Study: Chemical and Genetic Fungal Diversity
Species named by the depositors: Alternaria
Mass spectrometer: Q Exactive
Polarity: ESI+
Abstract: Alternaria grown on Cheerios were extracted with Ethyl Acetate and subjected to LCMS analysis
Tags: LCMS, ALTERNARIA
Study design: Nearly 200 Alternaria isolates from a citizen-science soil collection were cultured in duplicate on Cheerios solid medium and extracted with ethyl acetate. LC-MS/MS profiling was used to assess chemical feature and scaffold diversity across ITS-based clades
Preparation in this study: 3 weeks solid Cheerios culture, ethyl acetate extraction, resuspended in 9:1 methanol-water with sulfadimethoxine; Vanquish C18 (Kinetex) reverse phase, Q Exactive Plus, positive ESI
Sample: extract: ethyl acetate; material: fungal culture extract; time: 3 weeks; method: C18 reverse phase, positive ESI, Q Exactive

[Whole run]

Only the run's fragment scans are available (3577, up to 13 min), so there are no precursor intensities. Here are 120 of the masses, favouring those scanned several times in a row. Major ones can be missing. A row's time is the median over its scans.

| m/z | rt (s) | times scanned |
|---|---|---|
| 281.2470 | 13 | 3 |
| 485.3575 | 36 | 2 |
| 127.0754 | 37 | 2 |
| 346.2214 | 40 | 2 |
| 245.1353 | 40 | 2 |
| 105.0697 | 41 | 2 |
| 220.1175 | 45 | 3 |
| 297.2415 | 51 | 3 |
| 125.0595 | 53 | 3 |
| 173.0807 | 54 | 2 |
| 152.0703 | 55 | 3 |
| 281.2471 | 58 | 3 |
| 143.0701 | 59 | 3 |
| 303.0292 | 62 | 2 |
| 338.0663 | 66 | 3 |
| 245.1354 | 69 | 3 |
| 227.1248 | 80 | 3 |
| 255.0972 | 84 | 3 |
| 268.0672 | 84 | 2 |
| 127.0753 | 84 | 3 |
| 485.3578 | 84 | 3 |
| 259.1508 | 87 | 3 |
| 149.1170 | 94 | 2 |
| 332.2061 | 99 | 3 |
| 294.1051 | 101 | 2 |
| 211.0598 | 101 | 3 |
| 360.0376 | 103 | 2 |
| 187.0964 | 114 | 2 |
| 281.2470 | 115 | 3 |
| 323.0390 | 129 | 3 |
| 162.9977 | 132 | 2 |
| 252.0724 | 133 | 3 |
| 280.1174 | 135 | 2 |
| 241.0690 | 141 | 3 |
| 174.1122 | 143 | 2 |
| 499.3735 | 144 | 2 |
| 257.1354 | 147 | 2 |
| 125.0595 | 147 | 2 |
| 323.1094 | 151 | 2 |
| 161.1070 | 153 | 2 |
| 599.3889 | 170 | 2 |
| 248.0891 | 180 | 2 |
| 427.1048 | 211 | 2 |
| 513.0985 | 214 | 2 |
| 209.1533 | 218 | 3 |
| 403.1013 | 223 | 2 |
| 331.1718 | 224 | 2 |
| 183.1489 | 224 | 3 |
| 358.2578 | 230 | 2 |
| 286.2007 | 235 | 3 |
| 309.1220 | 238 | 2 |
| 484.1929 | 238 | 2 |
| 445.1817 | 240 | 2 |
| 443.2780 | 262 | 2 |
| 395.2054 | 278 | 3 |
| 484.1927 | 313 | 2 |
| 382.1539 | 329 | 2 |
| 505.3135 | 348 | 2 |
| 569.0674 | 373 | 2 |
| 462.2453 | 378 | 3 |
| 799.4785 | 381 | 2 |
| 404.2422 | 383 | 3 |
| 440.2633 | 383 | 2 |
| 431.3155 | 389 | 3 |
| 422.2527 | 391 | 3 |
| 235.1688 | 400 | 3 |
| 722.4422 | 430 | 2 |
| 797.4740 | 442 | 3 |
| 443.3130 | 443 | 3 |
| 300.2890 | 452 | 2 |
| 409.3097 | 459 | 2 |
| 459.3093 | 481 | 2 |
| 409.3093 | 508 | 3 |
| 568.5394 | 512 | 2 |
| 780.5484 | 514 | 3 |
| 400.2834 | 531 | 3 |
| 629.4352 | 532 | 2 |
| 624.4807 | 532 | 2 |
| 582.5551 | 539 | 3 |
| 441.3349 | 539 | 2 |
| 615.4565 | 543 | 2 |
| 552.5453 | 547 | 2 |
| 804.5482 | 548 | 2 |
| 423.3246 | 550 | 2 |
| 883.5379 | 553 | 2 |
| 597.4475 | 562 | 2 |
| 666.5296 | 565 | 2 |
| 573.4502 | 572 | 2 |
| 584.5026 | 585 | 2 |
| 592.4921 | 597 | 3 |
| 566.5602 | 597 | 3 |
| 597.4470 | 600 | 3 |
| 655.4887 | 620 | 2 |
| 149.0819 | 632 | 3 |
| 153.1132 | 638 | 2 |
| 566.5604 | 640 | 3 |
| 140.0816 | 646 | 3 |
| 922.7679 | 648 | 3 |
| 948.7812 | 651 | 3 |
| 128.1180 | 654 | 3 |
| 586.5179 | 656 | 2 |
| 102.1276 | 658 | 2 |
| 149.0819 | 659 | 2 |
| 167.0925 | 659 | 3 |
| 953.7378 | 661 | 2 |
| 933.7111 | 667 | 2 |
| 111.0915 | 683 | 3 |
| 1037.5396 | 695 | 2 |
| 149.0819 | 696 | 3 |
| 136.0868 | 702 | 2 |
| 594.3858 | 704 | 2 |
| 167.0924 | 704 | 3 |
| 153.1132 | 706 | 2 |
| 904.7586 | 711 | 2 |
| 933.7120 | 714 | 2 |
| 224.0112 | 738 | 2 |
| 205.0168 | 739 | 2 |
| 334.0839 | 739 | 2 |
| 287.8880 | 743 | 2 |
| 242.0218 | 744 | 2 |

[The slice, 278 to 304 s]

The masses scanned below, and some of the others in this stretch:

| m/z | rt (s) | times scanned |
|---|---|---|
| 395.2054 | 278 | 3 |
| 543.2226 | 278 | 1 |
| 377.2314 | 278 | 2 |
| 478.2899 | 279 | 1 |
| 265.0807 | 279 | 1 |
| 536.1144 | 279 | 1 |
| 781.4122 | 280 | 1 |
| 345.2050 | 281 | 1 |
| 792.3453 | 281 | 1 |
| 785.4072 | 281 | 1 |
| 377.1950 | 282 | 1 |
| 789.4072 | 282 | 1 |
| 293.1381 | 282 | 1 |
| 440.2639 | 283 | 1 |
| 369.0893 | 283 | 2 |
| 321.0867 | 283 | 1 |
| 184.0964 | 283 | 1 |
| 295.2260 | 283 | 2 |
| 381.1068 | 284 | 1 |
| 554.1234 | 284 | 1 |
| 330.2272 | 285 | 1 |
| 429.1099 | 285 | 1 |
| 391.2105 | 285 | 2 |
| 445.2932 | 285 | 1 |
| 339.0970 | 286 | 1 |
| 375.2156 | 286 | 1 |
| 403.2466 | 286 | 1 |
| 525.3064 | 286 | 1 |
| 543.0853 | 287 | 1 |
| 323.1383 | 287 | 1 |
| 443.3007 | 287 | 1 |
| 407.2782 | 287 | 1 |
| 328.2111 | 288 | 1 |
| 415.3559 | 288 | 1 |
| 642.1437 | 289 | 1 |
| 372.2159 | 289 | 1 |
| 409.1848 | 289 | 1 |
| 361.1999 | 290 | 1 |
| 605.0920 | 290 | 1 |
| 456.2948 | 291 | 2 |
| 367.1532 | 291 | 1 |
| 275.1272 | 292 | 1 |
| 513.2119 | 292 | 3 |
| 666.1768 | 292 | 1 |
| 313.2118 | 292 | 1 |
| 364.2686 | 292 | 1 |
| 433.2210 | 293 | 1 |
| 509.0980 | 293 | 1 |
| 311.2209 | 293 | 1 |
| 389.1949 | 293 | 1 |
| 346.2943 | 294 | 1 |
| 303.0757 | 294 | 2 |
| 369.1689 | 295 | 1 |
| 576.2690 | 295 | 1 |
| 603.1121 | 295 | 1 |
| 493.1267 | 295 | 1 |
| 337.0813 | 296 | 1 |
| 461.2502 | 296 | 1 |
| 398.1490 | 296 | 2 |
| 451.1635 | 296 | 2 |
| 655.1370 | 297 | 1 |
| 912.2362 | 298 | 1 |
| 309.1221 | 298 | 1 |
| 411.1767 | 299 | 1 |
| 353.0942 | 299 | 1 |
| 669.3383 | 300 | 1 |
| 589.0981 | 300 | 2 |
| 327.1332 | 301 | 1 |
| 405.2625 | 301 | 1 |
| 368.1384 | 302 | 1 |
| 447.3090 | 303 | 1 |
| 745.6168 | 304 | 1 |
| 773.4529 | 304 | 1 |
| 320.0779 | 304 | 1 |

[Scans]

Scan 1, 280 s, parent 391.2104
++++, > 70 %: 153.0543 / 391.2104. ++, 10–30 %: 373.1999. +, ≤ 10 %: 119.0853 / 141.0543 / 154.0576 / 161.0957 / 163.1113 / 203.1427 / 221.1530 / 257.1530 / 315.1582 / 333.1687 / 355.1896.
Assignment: Ion formula C22H31O6+; adduct and structure open. Estimated probability 1.00.
Peak formulas, by exact mass: 119.0853 = C9H11+ | 141.0543 = C7H9O3+ | 153.0543 = C8H9O3+ | 161.0957 = C11H13O+ | 163.1113 = C11H15O+ | 203.1427 = C14H19O+ | 221.1530 = C14H21O2+ | 257.1530 = C17H21O2+ | 315.1582 = C19H23O4+ | 333.1687 = C19H25O5+ | 355.1896 = C22H27O4+ | 373.1999 = C22H29O5+ | 391.2104 = C22H31O6+ (precursor)

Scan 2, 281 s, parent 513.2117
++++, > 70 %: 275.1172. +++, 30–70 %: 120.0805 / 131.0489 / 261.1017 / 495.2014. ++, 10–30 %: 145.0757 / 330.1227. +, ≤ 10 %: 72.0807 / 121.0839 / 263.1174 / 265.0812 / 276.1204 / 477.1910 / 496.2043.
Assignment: Likely formula C29H28N4O5 ([M+H]+, ion C29H29N4O5+). Estimated probability 0.98. Likely class: Carboxylic acids and derivatives.
Peak formulas, by exact mass: 72.0807 = C4H10N+ | 120.0805 = C8H10N+ | 131.0489 = C9H7O+ | 145.0757 = C9H9N2+ | 261.1017 = C17H13N2O+ | 263.1174 = C17H15N2O+ | 265.0812 = C12H13N2O5+ | 275.1172 = C18H15N2O+ | 330.1227 = C20H16N3O2+ | 477.1910 = C29H25N4O3+ | 495.2014 = C29H27N4O4+

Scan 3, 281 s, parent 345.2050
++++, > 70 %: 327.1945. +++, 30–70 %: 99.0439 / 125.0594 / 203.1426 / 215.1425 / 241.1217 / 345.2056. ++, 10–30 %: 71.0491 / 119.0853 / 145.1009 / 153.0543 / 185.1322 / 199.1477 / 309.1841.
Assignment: Ion formula C21H29O4+; adduct and structure open. Estimated probability 0.99.
Peak formulas, by exact mass: 71.0491 = C4H7O+ | 99.0439 = C5H7O2+ | 119.0853 = C9H11+ | 125.0594 = C7H9O2+ | 145.1009 = C11H13+ | 153.0543 = C8H9O3+ | 185.1322 = C14H17+ | 199.1477 = C15H19+ | 203.1426 = C14H19O+ | 215.1425 = C15H19O+ | 241.1217 = C16H17O2+ | 309.1841 = C21H25O2+ | 327.1945 = C21H27O3+ | 345.2056 = C21H29O4+ (precursor)

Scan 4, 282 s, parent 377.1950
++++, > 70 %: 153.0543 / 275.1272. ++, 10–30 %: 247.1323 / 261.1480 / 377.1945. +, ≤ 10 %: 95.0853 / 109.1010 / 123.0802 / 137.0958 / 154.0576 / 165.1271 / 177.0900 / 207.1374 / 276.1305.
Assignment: Ion formula C21H29O6+; adduct and structure open. Estimated probability 0.99.
Peak formulas, by exact mass: 95.0853 = C7H11+ | 109.1010 = C8H13+ | 123.0802 = C8H11O+ | 137.0958 = C9H13O+ | 153.0543 = C8H9O3+ | 165.1271 = C11H17O+ | 177.0900 = C11H13O2+ | 207.1374 = C13H19O2+ | 247.1323 = C15H19O3+ | 261.1480 = C16H21O3+ | 275.1272 = C16H19O4+ | 377.1945 = C21H29O6+ (precursor)

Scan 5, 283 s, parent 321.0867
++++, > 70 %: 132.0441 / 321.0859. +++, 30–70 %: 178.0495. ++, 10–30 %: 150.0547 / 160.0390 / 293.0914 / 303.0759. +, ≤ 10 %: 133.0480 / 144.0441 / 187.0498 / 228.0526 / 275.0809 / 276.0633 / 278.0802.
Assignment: Likely formula C18H12N2O4 ([M+H]+, ion C18H13N2O4+). Estimated probability 0.86.
Peak formulas, by exact mass: 132.0441 = C8H6NO+ | 144.0441 = C9H6NO+ | 150.0547 = C8H8NO2+ | 160.0390 = C9H6NO2+ | 178.0495 = C9H8NO3+ | 187.0498 = C10H7N2O2+ | 275.0809 = C17H11N2O2+ | 278.0802 = C17H12NO3+ | 293.0914 = C17H13N2O3+ | 303.0759 = C18H11N2O3+ | 321.0859 = C18H13N2O4+ (precursor)

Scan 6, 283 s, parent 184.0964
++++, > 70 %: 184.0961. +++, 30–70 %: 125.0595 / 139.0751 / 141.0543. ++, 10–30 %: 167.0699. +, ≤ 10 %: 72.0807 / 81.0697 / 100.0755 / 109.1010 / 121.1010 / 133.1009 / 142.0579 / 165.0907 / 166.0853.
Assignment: Likely formula C9H13NO3 ([M+H]+, ion C9H14NO3+). Estimated probability 0.89.
Peak formulas, by exact mass: 72.0807 = C4H10N+ | 81.0697 = C6H9+ | 100.0755 = C5H10NO+ | 109.1010 = C8H13+ | 125.0595 = C7H9O2+ | 139.0751 = C8H11O2+ | 141.0543 = C7H9O3+ | 166.0853 = C9H12NO2+ | 167.0699 = C9H11O3+ | 184.0961 = C9H14NO3+ (precursor)
Structure candidates for C9H13NO3 [M+H]+, most likely first: 3-Aipta, CC(=O)C1=C(O)C(C(C)C)NC1=O, p=0.19 | something else, p=0.81

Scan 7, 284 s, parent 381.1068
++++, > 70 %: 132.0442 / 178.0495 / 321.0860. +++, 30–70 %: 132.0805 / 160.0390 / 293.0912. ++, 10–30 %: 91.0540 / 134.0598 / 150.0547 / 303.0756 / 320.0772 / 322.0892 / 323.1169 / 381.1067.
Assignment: Ion formula C20H17N2O6+; adduct and structure open. Estimated probability 0.94.
Peak formulas, by exact mass: 91.0540 = C7H7+ | 132.0442 = C8H6NO+ | 132.0805 = C9H10N+ | 134.0598 = C8H8NO+ | 150.0547 = C8H8NO2+ | 160.0390 = C9H6NO2+ | 178.0495 = C9H8NO3+ | 293.0912 = C17H13N2O3+ | 303.0756 = C18H11N2O3+ | 321.0860 = C18H13N2O4+ | 381.1067 = C20H17N2O6+ (precursor)

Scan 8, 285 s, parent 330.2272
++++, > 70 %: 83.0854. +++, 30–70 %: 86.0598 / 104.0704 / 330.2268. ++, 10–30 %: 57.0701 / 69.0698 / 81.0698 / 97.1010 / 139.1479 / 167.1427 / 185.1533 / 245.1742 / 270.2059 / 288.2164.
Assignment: Likely formula C17H31NO5 ([M+H]+, ion C17H32NO5+). Estimated probability 0.96.
Peak formulas, by exact mass: 57.0701 = C4H9+ | 69.0698 = C5H9+ | 81.0698 = C6H9+ | 83.0854 = C6H11+ | 86.0598 = C4H8NO+ | 97.1010 = C7H13+ | 104.0704 = C4H10NO2+ | 139.1479 = C10H19+ | 167.1427 = C11H19O+ | 185.1533 = C11H21O2+ | 245.1742 = C13H25O4+ | 270.2059 = C15H28NO3+ | 288.2164 = C15H30NO4+ | 330.2268 = C17H32NO5+ (precursor)

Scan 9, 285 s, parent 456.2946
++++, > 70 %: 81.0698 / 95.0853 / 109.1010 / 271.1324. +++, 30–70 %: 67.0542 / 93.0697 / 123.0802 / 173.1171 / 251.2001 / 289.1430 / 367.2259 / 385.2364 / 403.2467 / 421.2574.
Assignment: Likely formula C24H38O7 ([M+NH4]+, ion C24H42NO7+). Estimated probability 0.97.
Peak formulas, by exact mass: 67.0542 = C5H7+ | 81.0698 = C6H9+ | 93.0697 = C7H9+ | 95.0853 = C7H11+ | 109.1010 = C8H13+ | 123.0802 = C8H11O+ | 173.1171 = C9H17O3+ | 251.2001 = C16H27O2+ | 367.2259 = C24H31O3+ | 385.2364 = C24H33O4+ | 403.2467 = C24H35O5+ | 421.2574 = C24H37O6+

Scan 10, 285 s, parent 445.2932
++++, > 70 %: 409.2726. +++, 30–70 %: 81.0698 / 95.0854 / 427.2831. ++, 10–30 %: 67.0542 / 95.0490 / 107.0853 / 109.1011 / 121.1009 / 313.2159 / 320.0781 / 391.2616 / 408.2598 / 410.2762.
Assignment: Best ion formula, uncertain: C27H41O5+. Estimated probability 0.85.
Peak formulas, by exact mass: 67.0542 = C5H7+ | 81.0698 = C6H9+ | 95.0490 = C6H7O+ | 95.0854 = C7H11+ | 107.0853 = C8H11+ | 109.1011 = C8H13+ | 121.1009 = C9H13+ | 313.2159 = C21H29O2+ | 391.2616 = C27H35O2+ | 409.2726 = C27H37O3+ | 427.2831 = C27H39O4+

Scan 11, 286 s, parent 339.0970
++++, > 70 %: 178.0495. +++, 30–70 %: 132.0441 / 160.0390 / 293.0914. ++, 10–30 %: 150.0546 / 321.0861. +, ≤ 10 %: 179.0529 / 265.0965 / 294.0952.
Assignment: Likely formula C18H14N2O5 ([M+H]+, ion C18H15N2O5+). Estimated probability 0.75.
Peak formulas, by exact mass: 132.0441 = C8H6NO+ | 150.0546 = C8H8NO2+ | 160.0390 = C9H6NO2+ | 178.0495 = C9H8NO3+ | 265.0965 = C16H13N2O2+ | 293.0914 = C17H13N2O3+ | 321.0861 = C18H13N2O4+

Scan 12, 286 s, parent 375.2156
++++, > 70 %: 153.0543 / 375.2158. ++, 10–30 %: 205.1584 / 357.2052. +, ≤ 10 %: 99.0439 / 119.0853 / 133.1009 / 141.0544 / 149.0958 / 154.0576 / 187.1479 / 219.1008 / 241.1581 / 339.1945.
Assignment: Likely formula C22H30O5 ([M+H]+, ion C22H31O5+). Estimated probability 0.93.
Peak formulas, by exact mass: 99.0439 = C5H7O2+ | 119.0853 = C9H11+ | 133.1009 = C10H13+ | 141.0544 = C7H9O3+ | 149.0958 = C10H13O+ | 153.0543 = C8H9O3+ | 187.1479 = C14H19+ | 205.1584 = C14H21O+ | 241.1581 = C17H21O+ | 339.1945 = C22H27O3+ | 357.2052 = C22H29O4+ | 375.2158 = C22H31O5+ (precursor)
Structure candidates for C22H30O5 [M+H]+, most likely first: Ochraceopone F, Cc1oc(=O)c2c(c1C)OC1(C)CCC3(O)C(C)(C)C(=O)CCC3(C)C1C2, p=0.38 | something else, p=0.62

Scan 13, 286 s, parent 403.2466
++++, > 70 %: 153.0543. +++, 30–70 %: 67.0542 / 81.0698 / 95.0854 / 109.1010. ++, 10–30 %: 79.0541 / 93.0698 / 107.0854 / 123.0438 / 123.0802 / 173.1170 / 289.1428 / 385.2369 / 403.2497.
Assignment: Appears at about the same time as scan 9, and together they fit one molecule, C24H38O7, as [M+NH4]+ there and [M+H-2H2O]+ here. So this ion is probably C24H35O5+.
Peak formulas, by exact mass: 67.0542 = C5H7+ | 79.0541 = C6H7+ | 81.0698 = C6H9+ | 93.0698 = C7H9+ | 95.0854 = C7H11+ | 107.0854 = C8H11+ | 109.1010 = C8H13+ | 123.0438 = C7H7O2+ | 123.0802 = C8H11O+ | 153.0543 = C8H9O3+ | 173.1170 = C9H17O3+ | 289.1428 = C17H21O4+ | 385.2369 = C24H33O4+ | 403.2497 = C24H35O5+ (precursor)

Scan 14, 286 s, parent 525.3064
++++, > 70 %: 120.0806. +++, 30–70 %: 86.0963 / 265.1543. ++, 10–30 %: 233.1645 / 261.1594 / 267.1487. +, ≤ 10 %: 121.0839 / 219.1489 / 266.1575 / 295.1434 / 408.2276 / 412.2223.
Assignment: Likely formula C29H40N4O5 ([M+H]+, ion C29H41N4O5+). Estimated probability 0.97.
Peak formulas, by exact mass: 86.0963 = C5H12N+ | 120.0806 = C8H10N+ | 219.1489 = C13H19N2O+ | 233.1645 = C14H21N2O+ | 261.1594 = C15H21N2O2+ | 265.1543 = C14H21N2O3+ | 267.1487 = C17H19N2O+ | 295.1434 = C18H19N2O2+

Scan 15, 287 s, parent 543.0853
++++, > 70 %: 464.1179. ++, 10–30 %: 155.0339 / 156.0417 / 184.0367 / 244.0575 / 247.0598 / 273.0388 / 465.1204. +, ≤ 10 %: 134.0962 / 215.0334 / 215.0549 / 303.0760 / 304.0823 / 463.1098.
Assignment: By mass alone: 155.0339 C7H7O4+, 134.0962 C9H12N+.

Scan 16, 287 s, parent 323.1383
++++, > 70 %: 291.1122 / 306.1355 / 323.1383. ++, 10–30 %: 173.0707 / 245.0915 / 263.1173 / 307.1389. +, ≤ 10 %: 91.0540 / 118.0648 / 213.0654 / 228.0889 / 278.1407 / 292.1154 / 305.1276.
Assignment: Likely formula C19H18N2O3 ([M+H]+, ion C19H19N2O3+). Estimated probability 0.94.
Peak formulas, by exact mass: 91.0540 = C7H7+ | 118.0648 = C8H8N+ | 173.0707 = C10H9N2O+ | 213.0654 = C12H9N2O2+ | 245.0915 = C13H13N2O3+ | 263.1173 = C17H15N2O+ | 291.1122 = C18H15N2O2+ | 306.1355 = C19H18N2O2+• | 323.1383 = C19H19N2O3+ (precursor)
Structure candidates for C19H18N2O3 [M+H]+, most likely first: Emeheterone, COc1c(Cc2ccccc2)nc(O)c(Cc2ccccc2)[n+]1[O-], p=0.35 | 3,6-dibenzyl-1-hydroxy-5-methoxypyrazin-2-one, COc1nc(Cc2ccccc2)c(=O)n(O)c1Cc1ccccc1, p=0.19 | something else, p=0.46

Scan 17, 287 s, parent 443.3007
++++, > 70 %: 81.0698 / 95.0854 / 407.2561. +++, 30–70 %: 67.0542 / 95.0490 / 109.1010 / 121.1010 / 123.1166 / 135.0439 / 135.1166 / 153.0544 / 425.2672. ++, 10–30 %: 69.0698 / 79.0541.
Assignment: By mass alone: 153.0544 C8H9O3+, 135.1166 C10H15+, 123.1166 C9H15+, 121.1010 C9H13+, 109.1010 C8H13+, 95.0854 C7H11+, 95.0490 C6H7O+, 81.0698 C6H9+, 79.0541 C6H7+, 69.0698 C5H9+, 67.0542 C5H7+. Candidate ion formulas, none certain: C25H39N4O3+ 0.49.

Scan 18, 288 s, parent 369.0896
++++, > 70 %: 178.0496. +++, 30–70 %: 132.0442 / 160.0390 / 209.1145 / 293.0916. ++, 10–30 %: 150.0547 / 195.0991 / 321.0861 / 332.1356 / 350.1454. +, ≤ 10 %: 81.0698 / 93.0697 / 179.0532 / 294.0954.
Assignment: Likely formula C19H16N2O4S ([M+H]+, ion C19H17N2O4S+). Estimated probability 0.85. Likely class: Indoles and derivatives.
Peak formulas, by exact mass: 81.0698 = C6H9+ | 93.0697 = C7H9+ | 132.0442 = C8H6NO+ | 150.0547 = C8H8NO2+ | 160.0390 = C9H6NO2+ | 178.0496 = C9H8NO3+ | 293.0916 = C17H13N2O3+ | 321.0861 = C18H13N2O4+
Structure candidates for C19H16N2O4S [M+H]+, most likely first: Spirobrocazine B, CSC12Cc3cccc(O)c3N1C(=O)C1(Cc3ccccc3O1)NC2=O, p=0.26 | something else, p=0.74

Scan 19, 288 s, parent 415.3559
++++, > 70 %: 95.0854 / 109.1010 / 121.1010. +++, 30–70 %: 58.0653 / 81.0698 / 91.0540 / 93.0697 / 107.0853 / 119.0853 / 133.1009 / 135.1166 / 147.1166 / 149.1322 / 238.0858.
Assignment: Ion formula C28H47O2+; adduct and structure open. Estimated probability 1.00.
Peak formulas, by exact mass: 81.0698 = C6H9+ | 91.0540 = C7H7+ | 93.0697 = C7H9+ | 95.0854 = C7H11+ | 107.0853 = C8H11+ | 109.1010 = C8H13+ | 119.0853 = C9H11+ | 121.1010 = C9H13+ | 133.1009 = C10H13+ | 135.1166 = C10H15+ | 147.1166 = C11H15+ | 149.1322 = C11H17+

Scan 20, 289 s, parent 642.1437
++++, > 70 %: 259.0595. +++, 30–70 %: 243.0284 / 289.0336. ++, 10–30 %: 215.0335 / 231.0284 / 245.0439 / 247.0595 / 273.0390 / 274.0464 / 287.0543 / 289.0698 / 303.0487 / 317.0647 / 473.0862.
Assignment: Likely formula C30H24O15 ([M+NH4]+, ion C30H28NO15+). Estimated probability 0.99. Likely class: Naphthopyrans.
Peak formulas, by exact mass: 215.0335 = C12H7O4+ | 231.0284 = C12H7O5+ | 243.0284 = C13H7O5+ | 245.0439 = C13H9O5+ | 247.0595 = C13H11O5+ | 259.0595 = C14H11O5+ | 273.0390 = C14H9O6+ | 274.0464 = C14H10O6+• | 287.0543 = C15H11O6+ | 289.0336 = C14H9O7+ | 289.0698 = C15H13O6+ | 303.0487 = C15H11O7+ | 317.0647 = C16H13O7+ | 473.0862 = C26H17O9+

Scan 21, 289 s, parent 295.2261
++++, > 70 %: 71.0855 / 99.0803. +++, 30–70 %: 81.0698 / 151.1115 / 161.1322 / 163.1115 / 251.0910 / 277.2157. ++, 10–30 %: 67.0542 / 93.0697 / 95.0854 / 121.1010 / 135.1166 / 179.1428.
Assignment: Mass differences fit H2O to 277.2157. By mass alone: 163.1115 C11H15O+, 161.1322 C12H17+, 151.1115 C10H15O+, 135.1166 C10H15+, 121.1010 C9H13+, 99.0803 C6H11O+, 95.0854 C7H11+, 93.0697 C7H9+, 81.0698 C6H9+, 71.0855 C5H11+, 67.0542 C5H7+.

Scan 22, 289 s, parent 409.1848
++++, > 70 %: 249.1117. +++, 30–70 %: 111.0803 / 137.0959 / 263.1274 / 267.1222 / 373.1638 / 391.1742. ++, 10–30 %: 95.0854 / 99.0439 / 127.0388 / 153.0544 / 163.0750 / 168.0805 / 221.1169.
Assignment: Likely formula C21H28O8 ([M+H]+, ion C21H29O8+). Estimated probability 0.91.
Peak formulas, by exact mass: 95.0854 = C7H11+ | 99.0439 = C5H7O2+ | 111.0803 = C7H11O+ | 127.0388 = C6H7O3+ | 137.0959 = C9H13O+ | 153.0544 = C8H9O3+ | 163.0750 = C10H11O2+ | 221.1169 = C13H17O3+ | 249.1117 = C14H17O4+ | 263.1274 = C15H19O4+ | 267.1222 = C14H19O5+ | 373.1638 = C21H25O6+ | 391.1742 = C21H27O7+

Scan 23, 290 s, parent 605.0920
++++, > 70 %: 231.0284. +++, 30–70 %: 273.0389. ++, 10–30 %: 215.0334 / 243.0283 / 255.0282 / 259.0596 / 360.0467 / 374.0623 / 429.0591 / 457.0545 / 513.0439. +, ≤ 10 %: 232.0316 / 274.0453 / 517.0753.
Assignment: Likely formula C30H20O14 ([M+H]+, ion C30H21O14+). Estimated probability 0.98. Likely class: Naphthopyrans.
Peak formulas, by exact mass: 215.0334 = C12H7O4+ | 231.0284 = C12H7O5+ | 243.0283 = C13H7O5+ | 259.0596 = C14H11O5+ | 273.0389 = C14H9O6+ | 360.0467 = C17H12O9+• | 374.0623 = C18H14O9+• | 429.0591 = C24H13O8+ | 457.0545 = C25H13O9+ | 517.0753 = C27H17O11+

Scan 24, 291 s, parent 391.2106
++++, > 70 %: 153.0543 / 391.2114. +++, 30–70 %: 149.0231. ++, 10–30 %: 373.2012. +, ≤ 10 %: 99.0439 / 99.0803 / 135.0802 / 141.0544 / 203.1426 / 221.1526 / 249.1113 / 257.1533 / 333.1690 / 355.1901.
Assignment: Ion formula C22H31O6+; adduct and structure open. Estimated probability 1.00.
Peak formulas, by exact mass: 99.0439 = C5H7O2+ | 99.0803 = C6H11O+ | 135.0802 = C9H11O+ | 141.0544 = C7H9O3+ | 149.0231 = C8H5O3+ | 153.0543 = C8H9O3+ | 203.1426 = C14H19O+ | 221.1526 = C14H21O2+ | 249.1113 = C14H17O4+ | 257.1533 = C17H21O2+ | 333.1690 = C19H25O5+ | 355.1901 = C22H27O4+ | 373.2012 = C22H29O5+ | 391.2114 = C22H31O6+ (precursor)

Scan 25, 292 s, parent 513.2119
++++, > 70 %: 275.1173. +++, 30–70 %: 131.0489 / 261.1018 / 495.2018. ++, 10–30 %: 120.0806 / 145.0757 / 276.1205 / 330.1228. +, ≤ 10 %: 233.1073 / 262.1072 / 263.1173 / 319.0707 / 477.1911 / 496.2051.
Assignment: Likely formula C29H28N4O5 ([M+H]+, ion C29H29N4O5+). Estimated probability 0.99. Likely class: Carboxylic acids and derivatives.
Peak formulas, by exact mass: 120.0806 = C8H10N+ | 131.0489 = C9H7O+ | 145.0757 = C9H9N2+ | 233.1073 = C16H13N2+ | 261.1018 = C17H13N2O+ | 263.1173 = C17H15N2O+ | 275.1173 = C18H15N2O+ | 319.0707 = C18H11N2O4+ | 330.1228 = C20H16N3O2+ | 477.1911 = C29H25N4O3+ | 495.2018 = C29H27N4O4+

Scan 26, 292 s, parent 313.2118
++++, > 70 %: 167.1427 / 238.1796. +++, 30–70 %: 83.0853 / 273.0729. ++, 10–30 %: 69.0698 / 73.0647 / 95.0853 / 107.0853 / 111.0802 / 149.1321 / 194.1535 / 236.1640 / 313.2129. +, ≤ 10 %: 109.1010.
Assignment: Ion formula C16H29N2O4+; adduct and structure open. Estimated probability 0.97. Likely class: Carboxylic acids and derivatives.
Peak formulas, by exact mass: 69.0698 = C5H9+ | 73.0647 = C4H9O+ | 83.0853 = C6H11+ | 95.0853 = C7H11+ | 107.0853 = C8H11+ | 109.1010 = C8H13+ | 111.0802 = C7H11O+ | 149.1321 = C11H17+ | 167.1427 = C11H19O+ | 194.1535 = C12H20NO+ | 236.1640 = C14H22NO2+ | 238.1796 = C14H24NO2+ | 313.2129 = C16H29N2O4+ (precursor)

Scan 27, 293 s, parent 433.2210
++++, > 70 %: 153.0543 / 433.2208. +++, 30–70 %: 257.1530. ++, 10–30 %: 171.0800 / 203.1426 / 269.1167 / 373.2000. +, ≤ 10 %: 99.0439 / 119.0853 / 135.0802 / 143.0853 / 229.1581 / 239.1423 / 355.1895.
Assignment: Likely formula C24H32O7 ([M+H]+, ion C24H33O7+). Estimated probability 0.94.
Peak formulas, by exact mass: 99.0439 = C5H7O2+ | 119.0853 = C9H11+ | 135.0802 = C9H11O+ | 143.0853 = C11H11+ | 153.0543 = C8H9O3+ | 171.0800 = C12H11O+ | 203.1426 = C14H19O+ | 229.1581 = C16H21O+ | 239.1423 = C17H19O+ | 257.1530 = C17H21O2+ | 269.1167 = C17H17O3+ | 355.1895 = C22H27O4+ | 373.2000 = C22H29O5+ | 433.2208 = C24H33O7+ (precursor)

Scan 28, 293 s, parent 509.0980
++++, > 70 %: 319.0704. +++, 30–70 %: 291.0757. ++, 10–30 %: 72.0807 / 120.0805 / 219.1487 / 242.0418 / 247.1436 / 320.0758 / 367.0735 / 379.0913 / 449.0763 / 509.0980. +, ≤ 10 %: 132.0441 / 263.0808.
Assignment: Best ion formula, uncertain: C21H17N8O6S+. Estimated probability 0.57.
Peak formulas, by exact mass: 120.0805 = C8H10N+ | 132.0441 = C8H6NO+ | 449.0763 = C19H13N8O4S+ | 509.0980 = C21H17N8O6S+ (precursor)

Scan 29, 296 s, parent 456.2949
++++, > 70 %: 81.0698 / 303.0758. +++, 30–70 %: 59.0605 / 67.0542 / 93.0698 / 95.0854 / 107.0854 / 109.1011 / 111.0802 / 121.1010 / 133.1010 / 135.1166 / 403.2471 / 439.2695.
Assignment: Likely formula C24H38O7 ([M+NH4]+, ion C24H42NO7+). Estimated probability 0.95.
Peak formulas, by exact mass: 67.0542 = C5H7+ | 81.0698 = C6H9+ | 93.0698 = C7H9+ | 95.0854 = C7H11+ | 107.0854 = C8H11+ | 109.1011 = C8H13+ | 111.0802 = C7H11O+ | 121.1010 = C9H13+ | 133.1010 = C10H13+ | 135.1166 = C10H15+ | 403.2471 = C24H35O5+ | 439.2695 = C24H39O7+

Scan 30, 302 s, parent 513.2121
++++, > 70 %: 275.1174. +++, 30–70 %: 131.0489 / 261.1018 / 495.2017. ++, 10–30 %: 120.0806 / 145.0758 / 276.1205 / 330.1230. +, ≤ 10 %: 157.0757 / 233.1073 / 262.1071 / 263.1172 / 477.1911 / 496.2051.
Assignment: Likely formula C29H28N4O5 ([M+H]+, ion C29H29N4O5+). Estimated probability 0.99. Likely class: Carboxylic acids and derivatives.
Peak formulas, by exact mass: 120.0806 = C8H10N+ | 131.0489 = C9H7O+ | 145.0758 = C9H9N2+ | 233.1073 = C16H13N2+ | 261.1018 = C17H13N2O+ | 263.1172 = C17H15N2O+ | 275.1174 = C18H15N2O+ | 330.1230 = C20H16N3O2+ | 477.1911 = C29H25N4O3+ | 495.2017 = C29H27N4O4+

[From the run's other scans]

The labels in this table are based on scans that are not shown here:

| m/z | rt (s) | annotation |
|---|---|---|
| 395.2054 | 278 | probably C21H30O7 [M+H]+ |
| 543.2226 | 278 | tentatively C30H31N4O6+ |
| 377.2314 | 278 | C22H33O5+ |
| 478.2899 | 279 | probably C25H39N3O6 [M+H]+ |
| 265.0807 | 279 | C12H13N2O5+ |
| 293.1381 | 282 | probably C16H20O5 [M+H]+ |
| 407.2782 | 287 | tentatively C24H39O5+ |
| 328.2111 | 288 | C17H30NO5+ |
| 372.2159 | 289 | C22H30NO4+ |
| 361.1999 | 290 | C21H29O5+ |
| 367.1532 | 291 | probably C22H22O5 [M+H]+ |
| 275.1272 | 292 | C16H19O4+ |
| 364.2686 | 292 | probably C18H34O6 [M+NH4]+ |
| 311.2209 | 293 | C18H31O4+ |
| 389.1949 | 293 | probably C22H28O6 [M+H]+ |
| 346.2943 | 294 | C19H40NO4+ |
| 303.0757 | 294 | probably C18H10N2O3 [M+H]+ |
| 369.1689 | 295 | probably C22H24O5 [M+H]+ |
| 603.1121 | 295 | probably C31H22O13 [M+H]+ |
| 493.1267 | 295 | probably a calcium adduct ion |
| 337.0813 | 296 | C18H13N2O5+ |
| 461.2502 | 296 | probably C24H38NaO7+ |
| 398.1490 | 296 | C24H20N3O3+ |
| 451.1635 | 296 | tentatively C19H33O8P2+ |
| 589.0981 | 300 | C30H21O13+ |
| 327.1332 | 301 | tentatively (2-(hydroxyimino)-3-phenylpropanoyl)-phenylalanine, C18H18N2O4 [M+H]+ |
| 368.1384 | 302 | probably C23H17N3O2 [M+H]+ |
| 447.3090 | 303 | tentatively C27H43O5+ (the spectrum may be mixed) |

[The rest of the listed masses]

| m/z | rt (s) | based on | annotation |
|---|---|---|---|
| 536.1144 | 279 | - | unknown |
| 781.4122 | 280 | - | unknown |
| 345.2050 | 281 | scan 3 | C21H29O4+ |
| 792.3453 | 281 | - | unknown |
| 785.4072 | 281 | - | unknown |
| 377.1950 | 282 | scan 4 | C21H29O6+ |
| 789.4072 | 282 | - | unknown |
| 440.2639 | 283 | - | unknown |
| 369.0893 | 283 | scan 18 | probably C19H16N2O4S [M+H]+ |
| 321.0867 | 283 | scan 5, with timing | probably [M+H-H2O]+ of the molecule that gives 339.0970 (C18H14N2O5) |
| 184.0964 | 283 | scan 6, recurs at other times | probably C9H13NO3 [M+H]+ (perhaps background, or a peak's tail) |
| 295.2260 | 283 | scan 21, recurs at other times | unknown (perhaps background, or a peak's tail) |
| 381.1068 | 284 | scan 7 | C20H17N2O6+ |
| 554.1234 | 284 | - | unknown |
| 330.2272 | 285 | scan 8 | probably C17H31NO5 [M+H]+ |
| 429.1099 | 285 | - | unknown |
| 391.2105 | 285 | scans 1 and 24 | C22H31O6+ |
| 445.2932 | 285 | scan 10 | tentatively C27H41O5+ |
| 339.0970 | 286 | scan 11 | probably C18H14N2O5 [M+H]+ |
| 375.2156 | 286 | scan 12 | probably C22H30O5 [M+H]+ |
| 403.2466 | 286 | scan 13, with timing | probably [M+H-2H2O]+ of the molecule that gives 456.2948 (C24H38O7) |
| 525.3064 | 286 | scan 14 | probably C29H40N4O5 [M+H]+ |
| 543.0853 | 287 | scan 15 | unknown |
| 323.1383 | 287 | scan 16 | probably C19H18N2O3 [M+H]+ |
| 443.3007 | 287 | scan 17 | unknown |
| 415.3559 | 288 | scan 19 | C28H47O2+ |
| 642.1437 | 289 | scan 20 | probably C30H24O15 [M+NH4]+ |
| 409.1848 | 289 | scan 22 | probably C21H28O8 [M+H]+ |
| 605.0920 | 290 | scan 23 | probably C30H20O14 [M+H]+ |
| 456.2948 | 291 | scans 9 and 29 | probably C24H38O7 [M+NH4]+ |
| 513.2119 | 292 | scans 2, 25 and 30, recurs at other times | probably C29H28N4O5 [M+H]+ (perhaps background, or a peak's tail) |
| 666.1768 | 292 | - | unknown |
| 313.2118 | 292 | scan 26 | C16H29N2O4+ |
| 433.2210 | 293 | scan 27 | probably C24H32O7 [M+H]+ |
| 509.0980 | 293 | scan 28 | tentatively C21H17N8O6S+ |
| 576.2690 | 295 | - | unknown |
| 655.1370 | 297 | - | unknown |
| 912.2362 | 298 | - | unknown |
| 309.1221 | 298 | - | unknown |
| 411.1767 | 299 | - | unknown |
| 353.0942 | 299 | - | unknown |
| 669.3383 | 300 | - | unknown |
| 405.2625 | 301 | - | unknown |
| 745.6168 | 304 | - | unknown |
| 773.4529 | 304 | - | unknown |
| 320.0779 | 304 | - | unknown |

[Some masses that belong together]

- At 286 s, 2 masses probably come from one molecule, C18H14N2O5: 339.0970 [M+H]+ and 321.0867 [M+H-H2O]+.
- At 291 s, 2 masses probably come from one molecule, C24H38O7: 456.2948 [M+NH4]+ and 403.2466 [M+H-2H2O]+.